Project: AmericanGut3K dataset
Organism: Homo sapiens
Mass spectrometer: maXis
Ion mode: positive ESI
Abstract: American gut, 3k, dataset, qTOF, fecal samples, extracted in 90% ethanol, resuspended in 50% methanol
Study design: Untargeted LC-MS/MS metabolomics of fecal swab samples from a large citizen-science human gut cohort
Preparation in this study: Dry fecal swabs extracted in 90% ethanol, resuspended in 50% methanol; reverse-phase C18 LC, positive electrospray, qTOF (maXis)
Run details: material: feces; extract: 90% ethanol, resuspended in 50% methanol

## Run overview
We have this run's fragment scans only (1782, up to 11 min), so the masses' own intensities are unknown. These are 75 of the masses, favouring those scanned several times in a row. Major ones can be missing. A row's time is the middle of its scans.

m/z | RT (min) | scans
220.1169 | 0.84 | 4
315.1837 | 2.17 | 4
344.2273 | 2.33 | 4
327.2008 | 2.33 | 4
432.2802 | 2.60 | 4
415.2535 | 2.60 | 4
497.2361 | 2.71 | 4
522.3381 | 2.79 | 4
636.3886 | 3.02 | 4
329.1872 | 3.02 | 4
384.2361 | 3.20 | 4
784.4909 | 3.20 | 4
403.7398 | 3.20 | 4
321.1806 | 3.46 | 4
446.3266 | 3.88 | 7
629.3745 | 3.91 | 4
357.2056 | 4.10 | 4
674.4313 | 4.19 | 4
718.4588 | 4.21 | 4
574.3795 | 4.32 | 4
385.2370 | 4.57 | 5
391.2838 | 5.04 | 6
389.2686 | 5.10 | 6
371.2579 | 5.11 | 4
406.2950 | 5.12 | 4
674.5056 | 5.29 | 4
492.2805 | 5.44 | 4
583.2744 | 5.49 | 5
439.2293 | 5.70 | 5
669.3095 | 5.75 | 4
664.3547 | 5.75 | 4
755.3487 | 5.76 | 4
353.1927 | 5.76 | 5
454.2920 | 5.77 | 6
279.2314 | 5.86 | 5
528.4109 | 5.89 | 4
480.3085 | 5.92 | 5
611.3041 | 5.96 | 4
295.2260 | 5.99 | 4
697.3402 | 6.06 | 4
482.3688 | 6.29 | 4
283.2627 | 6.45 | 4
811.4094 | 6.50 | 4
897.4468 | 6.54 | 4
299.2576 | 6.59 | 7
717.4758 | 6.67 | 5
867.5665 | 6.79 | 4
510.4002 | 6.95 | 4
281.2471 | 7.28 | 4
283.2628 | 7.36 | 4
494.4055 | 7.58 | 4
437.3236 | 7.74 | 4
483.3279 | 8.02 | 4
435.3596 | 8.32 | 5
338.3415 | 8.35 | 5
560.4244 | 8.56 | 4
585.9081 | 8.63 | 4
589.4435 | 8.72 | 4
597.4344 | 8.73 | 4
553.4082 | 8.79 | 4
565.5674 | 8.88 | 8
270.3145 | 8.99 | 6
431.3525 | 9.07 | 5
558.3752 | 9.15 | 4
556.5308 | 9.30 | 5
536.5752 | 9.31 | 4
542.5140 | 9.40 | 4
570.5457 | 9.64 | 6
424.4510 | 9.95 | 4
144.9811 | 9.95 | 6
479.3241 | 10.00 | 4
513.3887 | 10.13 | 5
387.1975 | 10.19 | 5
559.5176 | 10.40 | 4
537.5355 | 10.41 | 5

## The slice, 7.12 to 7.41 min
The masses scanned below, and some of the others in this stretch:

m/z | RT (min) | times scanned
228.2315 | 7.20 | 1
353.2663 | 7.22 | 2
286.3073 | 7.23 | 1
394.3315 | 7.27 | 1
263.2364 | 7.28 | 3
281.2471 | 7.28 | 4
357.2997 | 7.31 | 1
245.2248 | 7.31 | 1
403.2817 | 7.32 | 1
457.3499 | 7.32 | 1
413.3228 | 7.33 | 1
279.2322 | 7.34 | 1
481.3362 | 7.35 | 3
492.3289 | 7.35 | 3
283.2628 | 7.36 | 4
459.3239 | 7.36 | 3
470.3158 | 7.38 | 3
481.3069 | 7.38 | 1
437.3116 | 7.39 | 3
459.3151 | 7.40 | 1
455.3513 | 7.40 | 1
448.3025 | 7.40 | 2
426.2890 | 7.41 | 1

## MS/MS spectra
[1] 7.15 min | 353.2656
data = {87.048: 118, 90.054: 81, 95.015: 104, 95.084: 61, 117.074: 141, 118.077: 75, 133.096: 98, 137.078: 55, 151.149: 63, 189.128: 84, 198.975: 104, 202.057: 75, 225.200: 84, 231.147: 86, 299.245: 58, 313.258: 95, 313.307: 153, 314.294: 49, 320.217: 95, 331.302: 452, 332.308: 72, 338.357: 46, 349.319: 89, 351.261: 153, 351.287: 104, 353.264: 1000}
The ion is C19H38NaO4+. Another ion of the same compound would help confirm this. Much of the strong signal is not assigned to this ion.

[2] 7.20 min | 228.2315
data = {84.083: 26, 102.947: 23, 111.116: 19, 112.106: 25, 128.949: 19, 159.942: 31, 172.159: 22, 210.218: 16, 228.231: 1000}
Tentative composition C14H30NO+.

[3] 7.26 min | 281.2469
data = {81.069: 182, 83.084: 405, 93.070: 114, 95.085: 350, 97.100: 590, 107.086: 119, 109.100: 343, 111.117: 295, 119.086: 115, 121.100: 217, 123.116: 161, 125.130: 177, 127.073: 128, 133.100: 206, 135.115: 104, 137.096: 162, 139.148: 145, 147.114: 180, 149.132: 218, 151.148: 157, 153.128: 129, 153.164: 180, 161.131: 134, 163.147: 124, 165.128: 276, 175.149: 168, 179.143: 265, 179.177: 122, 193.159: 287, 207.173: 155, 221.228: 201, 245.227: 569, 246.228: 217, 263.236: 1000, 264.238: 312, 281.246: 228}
Ion C18H33O2+, likely [M+H]+ of C18H32O2; structure open. Estimated probability 0.83. Likely class: Fatty Acyls.
Fragment ions: 281.246 = C18H33O2+ (precursor); 263.236 = C18H31O+ loss of H2O; 245.227 = C18H29+ loss of 2 H2O; 207.173 = C14H23O+ loss of C4H10O; 179.143 = C12H19O+; 163.147 = C12H19+; 153.128 = C10H17O+; 151.148 = C11H19+; 149.132 = C11H17+; 139.148 = C10H19+; 137.096 = C9H13O+; 133.100 = C10H13+; 123.116 = C9H15+; 121.100 = C9H13+; 111.117 = C8H15+; 109.100 = C8H13+; 107.086 = C8H11+; 97.100 = C7H13+; 95.085 = C7H11+; 93.070 = C7H9+; 83.084 = C6H11+; 81.069 = C6H9+

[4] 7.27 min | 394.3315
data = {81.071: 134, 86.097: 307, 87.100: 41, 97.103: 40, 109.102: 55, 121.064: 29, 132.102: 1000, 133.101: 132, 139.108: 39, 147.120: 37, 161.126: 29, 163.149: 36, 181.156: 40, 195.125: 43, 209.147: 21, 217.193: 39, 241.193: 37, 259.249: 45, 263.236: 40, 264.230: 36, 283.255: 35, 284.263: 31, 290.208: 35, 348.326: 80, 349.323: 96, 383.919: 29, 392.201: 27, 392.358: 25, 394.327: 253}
Tentatively the lipid FA 18:2 amide of leucine (C24H43NO3, [M+H]+). Estimated probability 0.63.
Fragment ions: 394.327 = C24H44NO3+ (precursor); 348.326 = C23H42NO+ loss of CH2O2; 133.101 = C10H13+; 132.102 = C6H14NO2+; 109.102 = C8H13+; 86.097 = C5H12N+

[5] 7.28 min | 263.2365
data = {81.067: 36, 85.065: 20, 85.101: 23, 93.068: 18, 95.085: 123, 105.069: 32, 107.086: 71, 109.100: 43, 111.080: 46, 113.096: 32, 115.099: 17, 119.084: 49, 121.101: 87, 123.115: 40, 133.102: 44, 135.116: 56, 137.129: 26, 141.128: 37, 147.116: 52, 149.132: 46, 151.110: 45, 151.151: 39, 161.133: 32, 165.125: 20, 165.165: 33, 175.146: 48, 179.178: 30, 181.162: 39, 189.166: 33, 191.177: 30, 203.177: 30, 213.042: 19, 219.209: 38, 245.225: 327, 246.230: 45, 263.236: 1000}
Comes out with scan 3, and the two masses fit one molecule, C18H32O2, as [M+H]+ there and [M+H-H2O]+ here. That would make the ion C18H31O+.
Fragment ions: 263.236 = C18H31O+ (precursor); 245.225 = C18H29+ loss of H2O; 219.209 = C16H27+ loss of C2H4O; 203.177 = C15H23+ loss of C3H8O; 191.177 = C14H23+ loss of C4H8O; 179.178 = C13H23+ loss of C5H8O; 175.146 = C13H19+ loss of C5H12O; 151.110 = C10H15O+; 149.132 = C11H17+; 147.116 = C11H15+; 135.116 = C10H15+; 123.115 = C9H15+; 121.101 = C9H13+; 113.096 = C7H13O+; 111.080 = C7H11O+; 109.100 = C8H13+; 105.069 = C8H9+; 95.085 = C7H11+; 85.101 = C6H13+; 85.065 = C5H9O+

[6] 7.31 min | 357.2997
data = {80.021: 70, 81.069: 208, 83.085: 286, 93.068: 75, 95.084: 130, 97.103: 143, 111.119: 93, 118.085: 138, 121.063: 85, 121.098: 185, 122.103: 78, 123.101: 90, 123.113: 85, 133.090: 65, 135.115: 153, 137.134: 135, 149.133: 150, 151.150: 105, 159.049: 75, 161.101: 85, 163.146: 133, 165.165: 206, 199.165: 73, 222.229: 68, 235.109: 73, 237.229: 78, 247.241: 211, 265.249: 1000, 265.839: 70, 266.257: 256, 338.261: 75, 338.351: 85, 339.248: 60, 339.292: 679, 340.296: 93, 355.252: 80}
The ion is C21H41O4+. A better scan would help confirm this.

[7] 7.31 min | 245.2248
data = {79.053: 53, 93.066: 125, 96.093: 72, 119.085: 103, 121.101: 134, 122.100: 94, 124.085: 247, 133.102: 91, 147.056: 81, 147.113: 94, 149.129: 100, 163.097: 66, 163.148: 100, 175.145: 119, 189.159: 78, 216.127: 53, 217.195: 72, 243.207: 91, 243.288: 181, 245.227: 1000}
Elutes with scan 3, and the two masses fit one molecule, C18H32O2, as [M+H]+ there and [M+H-2H2O]+ here. Going by this scan only: Fragments with one fitting formula: 163.148 C12H19+, 121.101 C9H13+, 119.085 C9H11+, 79.053 C6H7+.

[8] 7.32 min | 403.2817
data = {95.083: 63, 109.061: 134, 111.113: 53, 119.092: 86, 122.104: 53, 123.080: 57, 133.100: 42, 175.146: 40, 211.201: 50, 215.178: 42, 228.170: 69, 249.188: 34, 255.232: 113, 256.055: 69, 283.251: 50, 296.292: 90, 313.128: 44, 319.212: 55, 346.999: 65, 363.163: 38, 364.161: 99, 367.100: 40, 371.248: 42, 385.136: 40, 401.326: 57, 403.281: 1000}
Fragments with one fitting formula: 133.100 C10H13+, 123.080 C8H11O+.

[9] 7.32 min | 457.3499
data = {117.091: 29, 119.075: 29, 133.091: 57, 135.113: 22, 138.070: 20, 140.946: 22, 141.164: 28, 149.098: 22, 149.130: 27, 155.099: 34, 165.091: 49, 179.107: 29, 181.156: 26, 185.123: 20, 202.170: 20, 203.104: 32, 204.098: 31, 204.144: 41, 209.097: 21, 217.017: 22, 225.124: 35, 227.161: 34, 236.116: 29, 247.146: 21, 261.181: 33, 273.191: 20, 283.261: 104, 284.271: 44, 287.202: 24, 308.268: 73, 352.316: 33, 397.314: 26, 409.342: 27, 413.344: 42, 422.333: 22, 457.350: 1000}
Tentative composition C26H49O6+. A better scan would help confirm this.

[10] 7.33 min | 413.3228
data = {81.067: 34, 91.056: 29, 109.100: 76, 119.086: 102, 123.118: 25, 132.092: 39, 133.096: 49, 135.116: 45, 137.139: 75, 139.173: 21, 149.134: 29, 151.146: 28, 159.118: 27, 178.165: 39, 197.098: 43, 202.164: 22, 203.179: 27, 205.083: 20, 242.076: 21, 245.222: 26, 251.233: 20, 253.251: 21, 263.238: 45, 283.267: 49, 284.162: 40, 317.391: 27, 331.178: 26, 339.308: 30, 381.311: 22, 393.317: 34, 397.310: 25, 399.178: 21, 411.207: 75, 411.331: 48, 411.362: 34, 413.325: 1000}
Fragments with one fitting formula: 135.116 C10H15+, 133.096 C5H13N2O2+, 119.086 C9H11+, 109.100 C8H13+.

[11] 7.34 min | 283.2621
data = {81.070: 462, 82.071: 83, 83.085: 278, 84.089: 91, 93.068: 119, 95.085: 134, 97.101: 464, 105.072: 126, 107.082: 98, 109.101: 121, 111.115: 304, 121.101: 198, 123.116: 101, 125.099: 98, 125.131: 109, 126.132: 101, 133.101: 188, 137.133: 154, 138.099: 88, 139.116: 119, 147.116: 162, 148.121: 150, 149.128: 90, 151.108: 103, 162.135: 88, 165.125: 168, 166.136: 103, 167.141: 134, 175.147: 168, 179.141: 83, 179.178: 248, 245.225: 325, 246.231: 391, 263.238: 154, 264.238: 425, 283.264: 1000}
Fragments with one fitting formula: 125.131 C9H17+, 123.116 C9H15+, 109.101 C8H13+, 97.101 C7H13+, 95.085 C7H11+, 83.085 C6H11+, 81.070 C6H9+.

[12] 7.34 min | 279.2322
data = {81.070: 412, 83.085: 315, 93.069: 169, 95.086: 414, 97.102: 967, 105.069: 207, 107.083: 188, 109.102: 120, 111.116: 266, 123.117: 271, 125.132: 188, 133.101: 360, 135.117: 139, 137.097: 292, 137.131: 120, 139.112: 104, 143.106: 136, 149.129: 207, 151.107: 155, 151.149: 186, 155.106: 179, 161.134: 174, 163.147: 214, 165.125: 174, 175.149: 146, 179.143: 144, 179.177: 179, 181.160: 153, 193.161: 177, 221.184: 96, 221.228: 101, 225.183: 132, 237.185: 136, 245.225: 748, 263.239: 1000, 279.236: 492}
The ion is C18H31O2+.

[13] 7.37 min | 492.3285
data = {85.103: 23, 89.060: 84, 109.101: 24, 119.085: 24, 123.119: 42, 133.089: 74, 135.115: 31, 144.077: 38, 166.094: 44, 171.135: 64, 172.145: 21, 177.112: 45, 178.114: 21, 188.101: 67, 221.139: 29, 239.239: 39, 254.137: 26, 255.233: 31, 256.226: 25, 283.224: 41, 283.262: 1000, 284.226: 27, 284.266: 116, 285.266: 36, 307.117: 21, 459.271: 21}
Tentative composition C28H46NO6+. A better scan would help confirm this. Estimated probability 0.66.
Fragment ions: 283.262 = C18H35O2+; 283.224 = C17H31O3+

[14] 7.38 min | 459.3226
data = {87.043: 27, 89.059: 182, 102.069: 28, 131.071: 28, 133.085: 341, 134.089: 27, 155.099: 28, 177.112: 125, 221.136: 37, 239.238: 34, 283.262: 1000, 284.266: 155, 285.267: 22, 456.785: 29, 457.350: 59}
Tentative composition C27H43N2O4+. A better scan would help confirm this. Estimated probability 0.71.
Fragment ions: 283.262 = C18H35O2+

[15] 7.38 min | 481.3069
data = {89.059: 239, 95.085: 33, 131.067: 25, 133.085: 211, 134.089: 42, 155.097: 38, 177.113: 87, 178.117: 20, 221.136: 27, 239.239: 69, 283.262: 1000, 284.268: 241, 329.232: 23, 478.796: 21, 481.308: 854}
Fragments with one fitting formula: 133.085 C6H13O3+, 89.059 C4H9O2+. Often a marker: 133.085 (polyethylene glycol unit), 89.059 (polyethylene glycol unit); isomers are possible.

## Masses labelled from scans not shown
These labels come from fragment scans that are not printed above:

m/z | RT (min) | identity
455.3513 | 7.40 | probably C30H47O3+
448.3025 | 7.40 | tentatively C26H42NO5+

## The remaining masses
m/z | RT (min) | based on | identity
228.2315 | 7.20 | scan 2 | tentatively C14H30NO+
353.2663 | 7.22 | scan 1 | probably C19H38NaO4+ (the spectrum may be mixed)
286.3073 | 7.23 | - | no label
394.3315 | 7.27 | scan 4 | tentatively FA 18:2 amide of leucine, C24H43NO3 [M+H]+
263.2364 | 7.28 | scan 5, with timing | probably [M+H-H2O]+ of the molecule that gives 281.2471 (C18H32O2)
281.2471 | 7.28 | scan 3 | probably C18H32O2 [M+H]+
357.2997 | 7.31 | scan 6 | probably C21H41O4+
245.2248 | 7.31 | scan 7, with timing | probably [M+H-2H2O]+ of the molecule that gives 281.2471 (C18H32O2)
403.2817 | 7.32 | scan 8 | no label
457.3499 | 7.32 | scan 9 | tentatively C26H49O6+
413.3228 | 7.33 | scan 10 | no label
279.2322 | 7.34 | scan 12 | probably C18H31O2+
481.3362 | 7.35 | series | probably an ethoxylated polymer, in a series 44.026 Da apart in neutral mass
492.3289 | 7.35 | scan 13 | tentatively C28H46NO6+
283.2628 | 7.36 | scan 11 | no label
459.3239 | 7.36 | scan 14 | tentatively C27H43N2O4+
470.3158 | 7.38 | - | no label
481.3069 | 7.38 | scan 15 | no label
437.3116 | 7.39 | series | probably an ethoxylated polymer, in a series 44.026 Da apart in neutral mass
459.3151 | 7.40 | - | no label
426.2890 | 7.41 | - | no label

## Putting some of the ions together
- At 7.28 min, 3 masses probably come from one molecule, C18H32O2: 281.2471 [M+H]+, 263.2364 [M+H-H2O]+ and 245.2248 [M+H-2H2O]+.